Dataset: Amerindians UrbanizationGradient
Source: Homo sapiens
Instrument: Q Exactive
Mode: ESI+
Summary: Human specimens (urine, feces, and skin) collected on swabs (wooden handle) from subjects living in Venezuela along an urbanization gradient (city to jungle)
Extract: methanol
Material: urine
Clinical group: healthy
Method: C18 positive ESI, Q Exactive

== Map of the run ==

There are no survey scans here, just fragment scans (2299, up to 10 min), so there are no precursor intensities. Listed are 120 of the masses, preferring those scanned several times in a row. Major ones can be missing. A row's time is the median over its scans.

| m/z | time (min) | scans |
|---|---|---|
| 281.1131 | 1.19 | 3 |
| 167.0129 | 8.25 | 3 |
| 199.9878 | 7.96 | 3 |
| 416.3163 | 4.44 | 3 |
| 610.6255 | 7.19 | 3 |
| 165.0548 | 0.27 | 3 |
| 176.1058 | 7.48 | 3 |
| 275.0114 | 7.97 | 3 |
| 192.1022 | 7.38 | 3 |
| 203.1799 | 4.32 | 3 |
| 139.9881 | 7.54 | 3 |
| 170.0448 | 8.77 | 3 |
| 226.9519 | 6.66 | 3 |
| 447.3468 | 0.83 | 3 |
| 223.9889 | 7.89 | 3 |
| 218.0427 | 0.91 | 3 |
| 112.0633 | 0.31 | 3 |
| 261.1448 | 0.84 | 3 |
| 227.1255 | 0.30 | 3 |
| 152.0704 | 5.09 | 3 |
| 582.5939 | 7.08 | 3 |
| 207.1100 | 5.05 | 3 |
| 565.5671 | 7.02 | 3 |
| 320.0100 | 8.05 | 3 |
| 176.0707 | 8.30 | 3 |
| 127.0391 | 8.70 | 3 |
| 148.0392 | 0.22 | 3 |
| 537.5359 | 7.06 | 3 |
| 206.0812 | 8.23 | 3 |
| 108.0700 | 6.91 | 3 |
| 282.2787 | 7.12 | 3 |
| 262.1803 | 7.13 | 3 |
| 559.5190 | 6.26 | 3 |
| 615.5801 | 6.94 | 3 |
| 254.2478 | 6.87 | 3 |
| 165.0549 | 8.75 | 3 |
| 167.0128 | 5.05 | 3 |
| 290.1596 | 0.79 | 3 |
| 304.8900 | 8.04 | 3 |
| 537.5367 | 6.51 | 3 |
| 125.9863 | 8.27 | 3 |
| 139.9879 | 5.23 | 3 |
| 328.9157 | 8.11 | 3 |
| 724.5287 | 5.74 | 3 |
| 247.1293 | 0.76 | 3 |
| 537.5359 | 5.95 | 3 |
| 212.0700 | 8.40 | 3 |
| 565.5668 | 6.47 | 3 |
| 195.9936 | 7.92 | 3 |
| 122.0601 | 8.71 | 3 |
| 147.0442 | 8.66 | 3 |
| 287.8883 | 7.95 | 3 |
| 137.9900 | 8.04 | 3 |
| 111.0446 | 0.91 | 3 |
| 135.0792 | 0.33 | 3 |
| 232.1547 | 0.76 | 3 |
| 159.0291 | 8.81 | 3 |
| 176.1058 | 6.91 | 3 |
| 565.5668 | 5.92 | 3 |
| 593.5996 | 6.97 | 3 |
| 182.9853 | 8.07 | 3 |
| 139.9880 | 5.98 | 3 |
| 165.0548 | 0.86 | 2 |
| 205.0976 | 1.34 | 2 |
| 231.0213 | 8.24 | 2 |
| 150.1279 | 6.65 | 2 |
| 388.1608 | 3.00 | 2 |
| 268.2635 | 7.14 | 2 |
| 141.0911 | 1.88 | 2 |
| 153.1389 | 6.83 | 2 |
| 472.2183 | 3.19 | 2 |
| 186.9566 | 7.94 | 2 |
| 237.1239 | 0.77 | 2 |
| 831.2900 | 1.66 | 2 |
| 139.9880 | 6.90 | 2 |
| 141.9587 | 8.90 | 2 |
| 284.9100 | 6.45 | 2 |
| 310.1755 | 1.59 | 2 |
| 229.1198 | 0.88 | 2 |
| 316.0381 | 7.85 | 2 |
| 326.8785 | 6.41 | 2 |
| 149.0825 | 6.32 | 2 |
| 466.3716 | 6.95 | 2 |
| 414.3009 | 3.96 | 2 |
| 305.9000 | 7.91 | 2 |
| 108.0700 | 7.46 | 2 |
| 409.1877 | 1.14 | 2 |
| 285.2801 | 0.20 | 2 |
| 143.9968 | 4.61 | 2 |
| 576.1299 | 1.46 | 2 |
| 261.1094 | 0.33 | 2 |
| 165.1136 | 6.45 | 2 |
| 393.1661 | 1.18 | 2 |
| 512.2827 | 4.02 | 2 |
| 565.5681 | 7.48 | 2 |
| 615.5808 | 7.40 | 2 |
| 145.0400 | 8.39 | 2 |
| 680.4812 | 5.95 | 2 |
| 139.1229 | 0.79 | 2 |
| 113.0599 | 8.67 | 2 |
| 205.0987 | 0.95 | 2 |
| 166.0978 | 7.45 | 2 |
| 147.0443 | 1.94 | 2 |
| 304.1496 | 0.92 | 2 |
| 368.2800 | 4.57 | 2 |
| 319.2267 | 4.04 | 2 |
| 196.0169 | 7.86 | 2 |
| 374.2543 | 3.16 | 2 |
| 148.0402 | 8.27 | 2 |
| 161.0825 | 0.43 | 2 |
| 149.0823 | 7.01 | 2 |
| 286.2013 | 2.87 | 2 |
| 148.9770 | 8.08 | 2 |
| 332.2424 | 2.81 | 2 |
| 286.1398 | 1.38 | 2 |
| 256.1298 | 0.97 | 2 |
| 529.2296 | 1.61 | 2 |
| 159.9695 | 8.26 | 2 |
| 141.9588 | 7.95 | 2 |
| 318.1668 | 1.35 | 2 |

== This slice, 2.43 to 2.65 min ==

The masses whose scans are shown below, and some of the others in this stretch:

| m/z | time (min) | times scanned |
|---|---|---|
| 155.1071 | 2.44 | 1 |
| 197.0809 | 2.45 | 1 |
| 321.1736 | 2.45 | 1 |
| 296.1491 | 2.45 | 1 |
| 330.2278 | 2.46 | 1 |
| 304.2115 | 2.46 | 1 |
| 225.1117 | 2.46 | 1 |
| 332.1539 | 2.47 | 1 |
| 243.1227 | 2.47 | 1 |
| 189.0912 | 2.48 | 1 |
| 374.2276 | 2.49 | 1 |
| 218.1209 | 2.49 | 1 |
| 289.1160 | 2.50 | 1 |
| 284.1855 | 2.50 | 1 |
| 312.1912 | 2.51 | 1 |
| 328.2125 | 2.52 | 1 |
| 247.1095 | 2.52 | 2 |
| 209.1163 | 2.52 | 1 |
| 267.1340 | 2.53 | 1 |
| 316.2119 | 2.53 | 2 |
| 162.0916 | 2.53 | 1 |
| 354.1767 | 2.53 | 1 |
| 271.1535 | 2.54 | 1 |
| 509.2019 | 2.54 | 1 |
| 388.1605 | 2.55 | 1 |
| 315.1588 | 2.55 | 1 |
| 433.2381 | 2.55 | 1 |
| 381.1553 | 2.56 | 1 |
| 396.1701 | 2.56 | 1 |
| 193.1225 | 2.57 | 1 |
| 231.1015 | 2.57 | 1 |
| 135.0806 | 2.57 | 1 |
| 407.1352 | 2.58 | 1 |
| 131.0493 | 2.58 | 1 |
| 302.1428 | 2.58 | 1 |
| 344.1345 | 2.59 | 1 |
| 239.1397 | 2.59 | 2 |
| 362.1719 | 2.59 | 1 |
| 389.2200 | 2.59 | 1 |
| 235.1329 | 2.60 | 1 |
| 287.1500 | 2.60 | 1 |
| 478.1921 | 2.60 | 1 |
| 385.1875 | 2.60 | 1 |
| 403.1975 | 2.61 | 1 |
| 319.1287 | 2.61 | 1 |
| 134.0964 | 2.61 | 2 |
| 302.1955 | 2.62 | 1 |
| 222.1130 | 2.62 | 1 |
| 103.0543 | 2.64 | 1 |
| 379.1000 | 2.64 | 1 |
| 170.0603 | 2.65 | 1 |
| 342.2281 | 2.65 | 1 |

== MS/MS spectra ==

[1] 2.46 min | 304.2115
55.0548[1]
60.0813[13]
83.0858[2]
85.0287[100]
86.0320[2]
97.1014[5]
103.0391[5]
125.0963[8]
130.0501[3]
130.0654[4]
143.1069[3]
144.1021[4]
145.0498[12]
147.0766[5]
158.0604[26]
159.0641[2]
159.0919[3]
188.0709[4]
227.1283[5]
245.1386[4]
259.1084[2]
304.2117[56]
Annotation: acylcarnitine; CAR 8:0;O; C15H29NO5; [M+H]+. The places of the oxygens and of any double bond are not determined.
Peak formulas, by exact mass: 304.2117 C15H30NO5+ precursor | 245.1386 C12H21O5+ | 227.1283 C12H19O4+ | 145.0498 C6H9O4+ | 130.0654 C9H8N+ | 125.0963 C8H13O+ | 103.0391 C4H7O3+ | 97.1014 C7H13+ | 85.0287 C4H5O2+ | 60.0813 C3H10N+

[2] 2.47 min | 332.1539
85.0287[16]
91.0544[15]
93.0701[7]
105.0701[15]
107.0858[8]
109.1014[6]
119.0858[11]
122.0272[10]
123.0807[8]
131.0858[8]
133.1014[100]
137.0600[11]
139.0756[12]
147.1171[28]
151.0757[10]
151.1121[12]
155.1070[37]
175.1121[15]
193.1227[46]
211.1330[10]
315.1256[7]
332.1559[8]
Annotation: Likely formula C15H25NO5S ([M+H]+, ion C15H26NO5S+). (p = 0.92).
Peak formulas, by exact mass: 332.1559 C15H26NO5S+ precursor | 315.1256 C15H23O5S+ | 211.1330 C12H19O3+ | 193.1227 C12H17O2+ | 175.1121 C12H15O+ | 155.1070 C9H15O2+ | 151.1121 C10H15O+ | 151.0757 C9H11O2+ | 147.1171 C11H15+ | 139.0756 C8H11O2+ | 137.0600 C8H9O2+ | 133.1014 C10H13+ | 131.0858 C10H11+ | 123.0807 C8H11O+ | 122.0272 C3H8NO2S+ | 119.0858 C9H11+ | 109.1014 C8H13+ | 107.0858 C8H11+ | 105.0701 C8H9+ | 93.0701 C7H9+ | 91.0544 C7H7+ | 85.0287 C4H5O2+

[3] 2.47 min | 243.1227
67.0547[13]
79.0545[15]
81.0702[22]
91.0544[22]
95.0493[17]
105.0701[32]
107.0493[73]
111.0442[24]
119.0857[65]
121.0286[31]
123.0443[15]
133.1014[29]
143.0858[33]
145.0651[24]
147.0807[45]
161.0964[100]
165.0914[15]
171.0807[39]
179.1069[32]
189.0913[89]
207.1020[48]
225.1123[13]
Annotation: Likely formula C12H18O5 ([M+H]+, ion C12H19O5+). (p = 0.96).
Peak formulas, by exact mass: 225.1123 C12H17O4+ | 207.1020 C12H15O3+ | 189.0913 C12H13O2+ | 179.1069 C11H15O2+ | 171.0807 C12H11O+ | 165.0914 C10H13O2+ | 161.0964 C11H13O+ | 147.0807 C10H11O+ | 145.0651 C10H9O+ | 143.0858 C11H11+ | 133.1014 C10H13+ | 123.0443 C7H7O2+ | 121.0286 C7H5O2+ | 119.0857 C9H11+ | 111.0442 C6H7O2+ | 107.0493 C7H7O+ | 105.0701 C8H9+ | 95.0493 C6H7O+ | 91.0544 C7H7+ | 81.0702 C6H9+ | 79.0545 C6H7+ | 67.0547 C5H7+

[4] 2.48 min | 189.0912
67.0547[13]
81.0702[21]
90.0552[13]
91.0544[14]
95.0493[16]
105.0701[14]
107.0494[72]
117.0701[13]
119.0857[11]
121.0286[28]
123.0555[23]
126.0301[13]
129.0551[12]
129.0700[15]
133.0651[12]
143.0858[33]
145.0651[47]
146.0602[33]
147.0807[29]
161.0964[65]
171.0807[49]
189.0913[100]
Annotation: Ion formula C12H13O2+; adduct and structure open. (p = 1.00).
Peak formulas, by exact mass: 189.0913 C12H13O2+ precursor | 171.0807 C12H11O+ | 161.0964 C11H13O+ | 147.0807 C10H11O+ | 145.0651 C10H9O+ | 143.0858 C11H11+ | 133.0651 C9H9O+ | 129.0700 C10H9+ | 121.0286 C7H5O2+ | 119.0857 C9H11+ | 117.0701 C9H9+ | 107.0494 C7H7O+ | 105.0701 C8H9+ | 95.0493 C6H7O+ | 91.0544 C7H7+ | 81.0702 C6H9+ | 67.0547 C5H7+

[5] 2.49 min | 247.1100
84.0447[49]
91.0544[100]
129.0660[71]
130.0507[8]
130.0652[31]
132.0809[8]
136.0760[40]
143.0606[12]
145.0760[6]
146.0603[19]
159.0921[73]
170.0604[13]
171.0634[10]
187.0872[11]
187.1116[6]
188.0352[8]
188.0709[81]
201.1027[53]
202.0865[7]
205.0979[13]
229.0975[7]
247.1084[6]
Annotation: Tentatively N-Acetyltryptophan, CC(=O)NC(Cc1c[nH]c2ccccc12)C(=O)O or a related isomer (C13H14N2O3, [M+H]+). (p = 0.59).
Peak formulas, by exact mass: 247.1084 C13H15N2O3+ precursor | 229.0975 C13H13N2O2+ | 205.0979 C11H13N2O2+ | 202.0865 C12H12NO2+ | 201.1027 C12H13N2O+ | 188.0709 C11H10NO2+ | 188.0352 C10H6NO3+ | 187.0872 C11H11N2O+ | 170.0604 C11H8NO+ | 159.0921 C10H11N2+ | 146.0603 C9H8NO+ | 145.0760 C9H9N2+ | 143.0606 C9H7N2+ | 136.0760 C8H10NO+ | 132.0809 C9H10N+ | 130.0652 C9H8N+ | 130.0507 C5H8NO3+ | 129.0660 C5H9N2O2+ | 91.0544 C7H7+ | 84.0447 C4H6NO+

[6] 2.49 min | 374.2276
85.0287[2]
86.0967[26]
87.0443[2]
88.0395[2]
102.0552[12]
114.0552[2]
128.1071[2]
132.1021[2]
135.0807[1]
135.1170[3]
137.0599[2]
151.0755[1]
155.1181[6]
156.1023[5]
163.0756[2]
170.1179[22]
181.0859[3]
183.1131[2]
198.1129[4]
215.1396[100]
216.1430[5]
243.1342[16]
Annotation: Likely formula C17H31N3O6 ([M+H]+, ion C17H32N3O6+). (p = 0.95).
Peak formulas, by exact mass: 243.1342 C11H19N2O4+ | 215.1396 C10H19N2O3+ | 198.1129 C10H16NO3+ | 170.1179 C9H16NO2+ | 156.1023 C8H14NO2+ | 155.1181 C8H15N2O+ | 102.0552 C4H8NO2+ | 86.0967 C5H12N+

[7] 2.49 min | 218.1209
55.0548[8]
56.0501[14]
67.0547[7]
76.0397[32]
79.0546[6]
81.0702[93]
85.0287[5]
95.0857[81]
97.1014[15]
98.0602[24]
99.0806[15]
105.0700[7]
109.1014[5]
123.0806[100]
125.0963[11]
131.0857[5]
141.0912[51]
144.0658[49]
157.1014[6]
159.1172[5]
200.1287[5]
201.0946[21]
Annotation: Tentative composition C10H20NO2S+. (p = 0.68).
Peak formulas, by exact mass: 201.0946 C10H17O2S+ | 141.0912 C8H13O2+ | 131.0857 C10H11+ | 125.0963 C8H13O+ | 123.0806 C8H11O+ | 109.1014 C8H13+ | 105.0700 C8H9+ | 99.0806 C6H11O+ | 98.0602 C5H8NO+ | 97.1014 C7H13+ | 95.0857 C7H11+ | 85.0287 C4H5O2+ | 81.0702 C6H9+ | 79.0546 C6H7+ | 76.0397 C2H6NO2+ | 67.0547 C5H7+ | 56.0501 C3H6N+ | 55.0548 C4H7+

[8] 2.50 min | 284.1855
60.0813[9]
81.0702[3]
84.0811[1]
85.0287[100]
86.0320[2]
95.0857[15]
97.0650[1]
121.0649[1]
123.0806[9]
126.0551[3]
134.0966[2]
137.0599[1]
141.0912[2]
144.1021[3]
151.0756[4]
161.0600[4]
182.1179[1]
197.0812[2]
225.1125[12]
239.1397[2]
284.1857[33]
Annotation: [M+H]+ of CAR 8:2, C15H25NO4 (rule-based lipid annotation).
Peak formulas, by exact mass: 284.1857 C15H26NO4+ precursor | 225.1125 C12H17O4+ | 123.0806 C8H11O+ | 95.0857 C7H11+ | 85.0287 C4H5O2+ | 60.0813 C3H10N+

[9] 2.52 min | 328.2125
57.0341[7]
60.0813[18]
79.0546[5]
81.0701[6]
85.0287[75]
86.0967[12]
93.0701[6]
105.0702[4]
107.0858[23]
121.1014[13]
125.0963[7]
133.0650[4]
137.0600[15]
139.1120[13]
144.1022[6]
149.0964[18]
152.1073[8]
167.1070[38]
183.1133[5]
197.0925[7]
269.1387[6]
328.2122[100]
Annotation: acylcarnitine; CAR 10:2;O; C17H29NO5; [M+H]+.
Peak formulas, by exact mass: 328.2122 C17H30NO5+ precursor | 269.1387 C14H21O5+ | 167.1070 C10H15O2+ | 152.1073 C9H14NO+ | 149.0964 C10H13O+ | 144.1022 C7H14NO2+ | 139.1120 C9H15O+ | 137.0600 C8H9O2+ | 133.0650 C9H9O+ | 125.0963 C8H13O+ | 121.1014 C9H13+ | 107.0858 C8H11+ | 105.0702 C8H9+ | 93.0701 C7H9+ | 86.0967 C5H12N+ | 85.0287 C4H5O2+ | 81.0701 C6H9+ | 79.0546 C6H7+ | 60.0813 C3H10N+ | 57.0341 C3H5O+

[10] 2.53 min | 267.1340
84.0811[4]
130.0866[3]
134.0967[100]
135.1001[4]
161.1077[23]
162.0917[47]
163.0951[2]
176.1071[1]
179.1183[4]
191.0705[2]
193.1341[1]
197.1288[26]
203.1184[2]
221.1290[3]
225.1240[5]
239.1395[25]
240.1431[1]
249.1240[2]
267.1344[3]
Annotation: Ion formula C13H19N2O4+; adduct and structure open. (p = 0.98).
Peak formulas, by exact mass: 267.1344 C13H19N2O4+ precursor | 239.1395 C12H19N2O3+ | 225.1240 C11H17N2O3+ | 197.1288 C10H17N2O2+ | 179.1183 C10H15N2O+ | 162.0917 C10H12NO+ | 161.1077 C10H13N2+ | 134.0967 C9H12N+

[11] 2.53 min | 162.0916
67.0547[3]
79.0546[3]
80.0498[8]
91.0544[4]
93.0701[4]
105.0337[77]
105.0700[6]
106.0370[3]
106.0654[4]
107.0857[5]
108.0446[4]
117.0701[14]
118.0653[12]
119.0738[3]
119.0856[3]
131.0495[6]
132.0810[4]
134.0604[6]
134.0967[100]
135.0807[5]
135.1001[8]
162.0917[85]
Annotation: Ion formula C10H12NO+; adduct and structure open. (p = 1.00).
Peak formulas, by exact mass: 162.0917 C10H12NO+ precursor | 135.0807 C9H11O+ | 134.0967 C9H12N+ | 134.0604 C8H8NO+ | 131.0495 C9H7O+ | 118.0653 C8H8N+ | 117.0701 C9H9+ | 108.0446 C6H6NO+ | 107.0857 C8H11+ | 105.0700 C8H9+ | 105.0337 C7H5O+ | 91.0544 C7H7+ | 80.0498 C5H6N+

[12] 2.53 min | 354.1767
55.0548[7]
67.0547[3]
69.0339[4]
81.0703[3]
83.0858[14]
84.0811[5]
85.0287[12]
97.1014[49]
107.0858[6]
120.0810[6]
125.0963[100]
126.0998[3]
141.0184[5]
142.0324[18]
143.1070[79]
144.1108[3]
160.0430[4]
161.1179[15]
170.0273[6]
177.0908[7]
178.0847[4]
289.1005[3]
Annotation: Likely formula C14H24O9 ([M+NH4]+, ion C14H28NO9+). (p = 0.98).
Peak formulas, by exact mass: 177.0908 C11H13O2+ | 161.1179 C8H17O3+ | 143.1070 C8H15O2+ | 141.0184 C6H5O4+ | 125.0963 C8H13O+ | 107.0858 C8H11+ | 97.1014 C7H13+ | 85.0287 C4H5O2+ | 83.0858 C6H11+ | 55.0548 C4H7+

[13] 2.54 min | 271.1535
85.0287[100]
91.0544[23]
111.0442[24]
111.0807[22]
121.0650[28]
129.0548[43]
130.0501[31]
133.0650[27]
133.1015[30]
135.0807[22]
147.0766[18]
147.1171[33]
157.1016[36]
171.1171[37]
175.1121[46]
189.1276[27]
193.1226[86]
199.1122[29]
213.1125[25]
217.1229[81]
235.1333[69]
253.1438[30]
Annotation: Ion formula C14H23O5+; adduct and structure open. (p = 0.93).
Peak formulas, by exact mass: 253.1438 C14H21O4+ | 235.1333 C14H19O3+ | 217.1229 C14H17O2+ | 213.1125 C11H17O4+ | 199.1122 C14H15O+ | 193.1226 C12H17O2+ | 189.1276 C13H17O+ | 175.1121 C12H15O+ | 171.1171 C13H15+ | 157.1016 C12H13+ | 147.1171 C11H15+ | 135.0807 C9H11O+ | 133.1015 C10H13+ | 133.0650 C9H9O+ | 129.0548 C6H9O3+ | 121.0650 C8H9O+ | 111.0807 C7H11O+ | 111.0442 C6H7O2+ | 91.0544 C7H7+ | 85.0287 C4H5O2+

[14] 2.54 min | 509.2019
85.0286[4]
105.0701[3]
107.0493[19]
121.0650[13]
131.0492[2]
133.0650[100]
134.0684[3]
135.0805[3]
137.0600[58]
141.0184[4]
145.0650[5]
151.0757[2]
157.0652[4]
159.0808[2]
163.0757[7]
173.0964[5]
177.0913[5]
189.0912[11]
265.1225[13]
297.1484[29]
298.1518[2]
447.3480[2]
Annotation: Likely formula C25H32O11 ([M+H]+, ion C25H33O11+). (p = 0.96).
Peak formulas, by exact mass: 297.1484 C19H21O3+ | 265.1225 C18H17O2+ | 189.0912 C12H13O2+ | 177.0913 C11H13O2+ | 173.0964 C12H13O+ | 163.0757 C10H11O2+ | 145.0650 C10H9O+ | 141.0184 C6H5O4+ | 137.0600 C8H9O2+ | 133.0650 C9H9O+ | 121.0650 C8H9O+ | 107.0493 C7H7O+

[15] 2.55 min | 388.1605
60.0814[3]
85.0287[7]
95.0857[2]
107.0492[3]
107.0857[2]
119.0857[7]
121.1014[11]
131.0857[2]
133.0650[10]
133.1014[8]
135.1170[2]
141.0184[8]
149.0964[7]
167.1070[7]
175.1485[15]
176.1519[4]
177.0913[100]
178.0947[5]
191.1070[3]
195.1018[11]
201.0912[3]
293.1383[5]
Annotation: Likely formula C17H22O9 ([M+NH4]+, ion C17H26NO9+). (p = 0.99).
Peak formulas, by exact mass: 293.1383 C16H21O5+ | 195.1018 C11H15O3+ | 177.0913 C11H13O2+ | 175.1485 C13H19+ | 167.1070 C10H15O2+ | 149.0964 C10H13O+ | 141.0184 C6H5O4+ | 133.1014 C10H13+ | 133.0650 C9H9O+ | 121.1014 C9H13+ | 119.0857 C9H11+ | 85.0287 C4H5O2+

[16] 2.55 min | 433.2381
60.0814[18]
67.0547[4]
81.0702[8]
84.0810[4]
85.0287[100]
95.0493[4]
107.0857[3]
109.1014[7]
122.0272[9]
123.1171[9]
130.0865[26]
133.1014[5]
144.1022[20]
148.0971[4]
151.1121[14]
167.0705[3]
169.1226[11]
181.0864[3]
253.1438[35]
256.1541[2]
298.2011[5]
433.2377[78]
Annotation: Likely formula C20H36N2O6S ([M+H]+, ion C20H37N2O6S+). (p = 0.93).
Ranked candidates for C20H36N2O6S [M+H]+: CCCCCC=CC(CC(=O)OC(CC(=O)[O-])C[N+](C)(C)C)SCC(N)C(=O)O (in silico) 14% | CCCCCC=CC(CC(=O)OC(CCC(=O)[O-])[N+](C)(C)C)SCC(N)C(=O)O (in silico) 3% | none of these 83%
Peak formulas, by exact mass: 433.2377 C20H37N2O6S+ precursor | 298.2011 C16H28NO4+ | 253.1438 C14H21O4+ | 169.1226 C10H17O2+ | 151.1121 C10H15O+ | 144.1022 C7H14NO2+ | 133.1014 C10H13+ | 130.0865 C6H12NO2+ | 123.1171 C9H15+ | 122.0272 C3H8NO2S+ | 109.1014 C8H13+ | 95.0493 C6H7O+ | 85.0287 C4H5O2+ | 81.0702 C6H9+ | 67.0547 C5H7+ | 60.0814 C3H10N+

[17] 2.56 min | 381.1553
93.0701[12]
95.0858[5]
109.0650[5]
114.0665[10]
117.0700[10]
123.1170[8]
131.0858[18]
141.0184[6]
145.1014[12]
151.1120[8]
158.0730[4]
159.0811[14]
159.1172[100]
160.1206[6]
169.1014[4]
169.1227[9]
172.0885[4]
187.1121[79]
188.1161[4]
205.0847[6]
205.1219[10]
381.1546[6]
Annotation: Likely formula C19H24O8 ([M+H]+, ion C19H25O8+). (p = 0.73).
Peak formulas, by exact mass: 381.1546 C19H25O8+ precursor | 205.1219 C13H17O2+ | 187.1121 C13H15O+ | 169.1227 C10H17O2+ | 169.1014 C13H13+ | 159.1172 C12H15+ | 159.0811 C11H11O+ | 151.1120 C10H15O+ | 145.1014 C11H13+ | 141.0184 C6H5O4+ | 131.0858 C10H11+ | 123.1170 C9H15+ | 117.0700 C9H9+ | 109.0650 C7H9O+ | 95.0858 C7H11+ | 93.0701 C7H9+

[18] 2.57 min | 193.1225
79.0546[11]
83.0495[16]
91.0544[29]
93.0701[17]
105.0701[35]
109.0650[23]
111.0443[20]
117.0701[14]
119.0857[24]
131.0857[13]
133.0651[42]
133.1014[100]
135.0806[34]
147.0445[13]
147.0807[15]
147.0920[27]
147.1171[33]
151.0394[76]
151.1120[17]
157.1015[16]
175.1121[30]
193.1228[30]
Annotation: [M+H-H2O]+ of C12H18O3; probably Jasmonic acid, CCC=CCC1C(=O)CCC1CC(=O)O or a near isomer. (p = 0.77).
Ranked candidates for C12H18O3 [M+H-H2O]+: Jasmonic acid, CCC=CCC1C(=O)CCC1CC(=O)O 44% | none of these 56%
Peak formulas, by exact mass: 193.1228 C12H17O2+ precursor | 175.1121 C12H15O+ | 157.1015 C12H13+ | 151.1120 C10H15O+ | 147.1171 C11H15+ | 147.0807 C10H11O+ | 135.0806 C9H11O+ | 133.1014 C10H13+ | 133.0651 C9H9O+ | 131.0857 C10H11+ | 119.0857 C9H11+ | 117.0701 C9H9+ | 111.0443 C6H7O2+ | 109.0650 C7H9O+ | 105.0701 C8H9+ | 93.0701 C7H9+ | 91.0544 C7H7+ | 83.0495 C5H7O+ | 79.0546 C6H7+

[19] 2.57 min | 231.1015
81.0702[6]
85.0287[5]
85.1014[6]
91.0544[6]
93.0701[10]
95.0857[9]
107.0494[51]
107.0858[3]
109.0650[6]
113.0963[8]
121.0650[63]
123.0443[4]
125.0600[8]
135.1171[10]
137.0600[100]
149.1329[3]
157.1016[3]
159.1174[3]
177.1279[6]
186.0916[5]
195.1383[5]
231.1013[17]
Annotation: Tentative: Dihydroresveratrol (C14H14O3, [M+H]+), Oc1ccc(CCc2cc(O)cc(O)c2)cc1, or a close isomer.
Peak formulas, by exact mass: 231.1013 C14H15O3+ precursor | 137.0600 C8H9O2+ | 125.0600 C7H9O2+ | 123.0443 C7H7O2+ | 121.0650 C8H9O+ | 109.0650 C7H9O+ | 107.0494 C7H7O+ | 93.0701 C7H9+ | 91.0544 C7H7+ | 81.0702 C6H9+

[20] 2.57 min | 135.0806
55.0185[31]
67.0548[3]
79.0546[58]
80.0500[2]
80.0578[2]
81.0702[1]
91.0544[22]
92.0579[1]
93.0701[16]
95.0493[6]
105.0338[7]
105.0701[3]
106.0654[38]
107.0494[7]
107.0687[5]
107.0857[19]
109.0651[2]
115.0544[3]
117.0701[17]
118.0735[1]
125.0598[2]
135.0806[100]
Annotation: Ion formula C9H11O+; adduct and structure open. (p = 1.00).
Peak formulas, by exact mass: 135.0806 C9H11O+ precursor | 117.0701 C9H9+ | 107.0857 C8H11+ | 107.0494 C7H7O+ | 105.0701 C8H9+ | 105.0338 C7H5O+ | 95.0493 C6H7O+ | 93.0701 C7H9+ | 91.0544 C7H7+ | 79.0546 C6H7+ | 67.0548 C5H7+ | 55.0185 C3H3O+

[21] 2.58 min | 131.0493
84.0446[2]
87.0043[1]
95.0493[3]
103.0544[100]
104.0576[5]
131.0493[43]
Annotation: Ion formula C9H7O+; adduct and structure open. (p = 1.00).
Peak formulas, by exact mass: 131.0493 C9H7O+ precursor | 103.0544 C8H7+

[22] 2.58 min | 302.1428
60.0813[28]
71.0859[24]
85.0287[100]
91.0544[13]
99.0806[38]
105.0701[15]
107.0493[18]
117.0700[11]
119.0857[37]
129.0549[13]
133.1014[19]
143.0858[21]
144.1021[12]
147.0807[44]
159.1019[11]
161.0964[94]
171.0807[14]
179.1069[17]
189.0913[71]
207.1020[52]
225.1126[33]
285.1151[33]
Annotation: Ion formula C14H24NO4S+; adduct and structure open. (p = 0.92).
Peak formulas, by exact mass: 285.1151 C14H21O4S+ | 225.1126 C12H17O4+ | 207.1020 C12H15O3+ | 189.0913 C12H13O2+ | 179.1069 C11H15O2+ | 171.0807 C12H11O+ | 161.0964 C11H13O+ | 159.1019 C8H15O3+ | 147.0807 C10H11O+ | 143.0858 C11H11+ | 133.1014 C10H13+ | 129.0549 C6H9O3+ | 119.0857 C9H11+ | 117.0700 C9H9+ | 107.0493 C7H7O+ | 105.0701 C8H9+ | 99.0806 C6H11O+ | 91.0544 C7H7+ | 85.0287 C4H5O2+ | 71.0859 C5H11+

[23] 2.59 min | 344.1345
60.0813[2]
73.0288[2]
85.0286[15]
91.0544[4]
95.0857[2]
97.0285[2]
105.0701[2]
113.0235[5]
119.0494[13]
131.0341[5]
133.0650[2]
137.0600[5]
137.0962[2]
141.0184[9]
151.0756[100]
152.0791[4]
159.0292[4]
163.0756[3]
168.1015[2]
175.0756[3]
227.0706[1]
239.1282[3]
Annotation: Likely formula C15H18O8 ([M+NH4]+, ion C15H22NO8+). (p = 0.97).
Ranked candidates for C15H18O8 [M+NH4]+: 4-vinylguaiacol glucuronide, C=Cc1ccc(OC2OC(C(=O)O)C(O)C(O)C2O)c(OC)c1 32% | none of these 68%
Peak formulas, by exact mass: 159.0292 C6H7O5+ | 151.0756 C9H11O2+ | 141.0184 C6H5O4+ | 137.0600 C8H9O2+ | 131.0341 C5H7O4+ | 119.0494 C8H7O+ | 113.0235 C5H5O3+ | 91.0544 C7H7+ | 85.0286 C4H5O2+

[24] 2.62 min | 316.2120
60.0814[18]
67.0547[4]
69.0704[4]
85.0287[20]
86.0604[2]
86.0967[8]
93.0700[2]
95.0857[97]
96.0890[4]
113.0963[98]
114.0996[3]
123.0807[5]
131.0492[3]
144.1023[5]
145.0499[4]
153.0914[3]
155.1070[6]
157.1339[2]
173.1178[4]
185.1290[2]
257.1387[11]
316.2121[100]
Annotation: Likely formula C16H29NO5 ([M+H]+, ion C16H30NO5+). (p = 0.89).
Peak formulas, by exact mass: 316.2121 C16H30NO5+ precursor | 257.1387 C13H21O5+ | 155.1070 C9H15O2+ | 145.0499 C6H9O4+ | 144.1023 C7H14NO2+ | 123.0807 C8H11O+ | 113.0963 C7H13O+ | 95.0857 C7H11+ | 86.0967 C5H12N+ | 85.0287 C4H5O2+ | 67.0547 C5H7+ | 60.0814 C3H10N+

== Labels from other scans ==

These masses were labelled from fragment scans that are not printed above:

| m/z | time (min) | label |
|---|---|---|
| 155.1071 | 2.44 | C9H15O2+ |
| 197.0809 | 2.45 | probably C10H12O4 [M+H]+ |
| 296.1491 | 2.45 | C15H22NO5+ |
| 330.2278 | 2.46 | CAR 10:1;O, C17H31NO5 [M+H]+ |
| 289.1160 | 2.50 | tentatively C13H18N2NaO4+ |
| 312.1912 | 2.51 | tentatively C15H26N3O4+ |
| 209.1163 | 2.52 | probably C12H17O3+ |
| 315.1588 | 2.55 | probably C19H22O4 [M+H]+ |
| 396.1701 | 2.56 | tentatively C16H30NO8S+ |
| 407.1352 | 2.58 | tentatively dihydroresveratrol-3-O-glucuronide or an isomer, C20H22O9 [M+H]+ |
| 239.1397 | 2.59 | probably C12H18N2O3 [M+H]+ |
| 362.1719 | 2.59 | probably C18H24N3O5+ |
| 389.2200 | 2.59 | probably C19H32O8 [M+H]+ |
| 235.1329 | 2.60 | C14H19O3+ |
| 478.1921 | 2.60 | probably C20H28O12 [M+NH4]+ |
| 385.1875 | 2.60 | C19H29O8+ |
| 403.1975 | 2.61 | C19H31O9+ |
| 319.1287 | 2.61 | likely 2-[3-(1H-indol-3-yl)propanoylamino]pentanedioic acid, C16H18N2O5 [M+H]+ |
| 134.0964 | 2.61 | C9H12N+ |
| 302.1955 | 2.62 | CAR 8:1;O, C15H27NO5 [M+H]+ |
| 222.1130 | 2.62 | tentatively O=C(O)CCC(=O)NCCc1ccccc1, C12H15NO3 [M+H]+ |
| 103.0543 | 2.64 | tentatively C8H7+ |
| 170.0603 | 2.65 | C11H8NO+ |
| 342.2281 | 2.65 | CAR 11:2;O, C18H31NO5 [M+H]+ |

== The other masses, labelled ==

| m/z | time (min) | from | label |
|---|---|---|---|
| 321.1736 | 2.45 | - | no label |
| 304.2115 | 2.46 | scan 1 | CAR 8:0;O, C15H29NO5 [M+H]+ |
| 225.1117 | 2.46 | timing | probably [M+H-H2O]+ of the molecule that gives 243.1227 (C12H18O5) |
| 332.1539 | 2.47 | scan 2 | probably C15H25NO5S [M+H]+ |
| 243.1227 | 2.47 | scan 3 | probably C12H18O5 [M+H]+ |
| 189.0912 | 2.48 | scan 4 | C12H13O2+ |
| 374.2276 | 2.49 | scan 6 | probably C17H31N3O6 [M+H]+ |
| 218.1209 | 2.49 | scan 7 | tentatively C10H20NO2S+ |
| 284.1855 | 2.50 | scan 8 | CAR 8:2, C15H25NO4 [M+H]+ |
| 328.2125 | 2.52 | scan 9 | CAR 10:2;O, C17H29NO5 [M+H]+ |
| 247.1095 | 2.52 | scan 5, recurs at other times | tentatively N-Acetyltryptophan or an isomer, C13H14N2O3 [M+H]+ (perhaps background, or a peak's tail) |
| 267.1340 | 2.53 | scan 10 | C13H19N2O4+ |
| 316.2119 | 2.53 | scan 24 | probably C16H29NO5 [M+H]+ |
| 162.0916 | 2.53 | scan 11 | C10H12NO+ |
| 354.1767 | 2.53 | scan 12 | probably C14H24O9 [M+NH4]+ |
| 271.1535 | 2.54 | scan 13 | C14H23O5+ |
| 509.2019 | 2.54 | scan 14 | probably C25H32O11 [M+H]+ |
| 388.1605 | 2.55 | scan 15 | probably C17H22O9 [M+NH4]+ |
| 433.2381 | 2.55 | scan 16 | probably C20H36N2O6S [M+H]+ |
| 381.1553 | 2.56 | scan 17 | probably C19H24O8 [M+H]+ |
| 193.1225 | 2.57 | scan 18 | likely Jasmonic acid or an isomer, C12H18O3 [M+H-H2O]+ |
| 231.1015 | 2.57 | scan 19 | tentatively Dihydroresveratrol or an isomer, C14H14O3 [M+H]+ |
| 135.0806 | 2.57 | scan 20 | C9H11O+ |
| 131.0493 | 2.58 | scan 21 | C9H7O+ |
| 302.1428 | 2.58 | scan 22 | C14H24NO4S+ |
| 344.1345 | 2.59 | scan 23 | probably C15H18O8 [M+NH4]+ |
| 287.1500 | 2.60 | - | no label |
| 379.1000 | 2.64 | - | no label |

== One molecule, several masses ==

- At 2.47 min, 2 masses probably come from one molecule, C12H18O5: 243.1227 [M+H]+ and 225.1117 [M+H-H2O]+.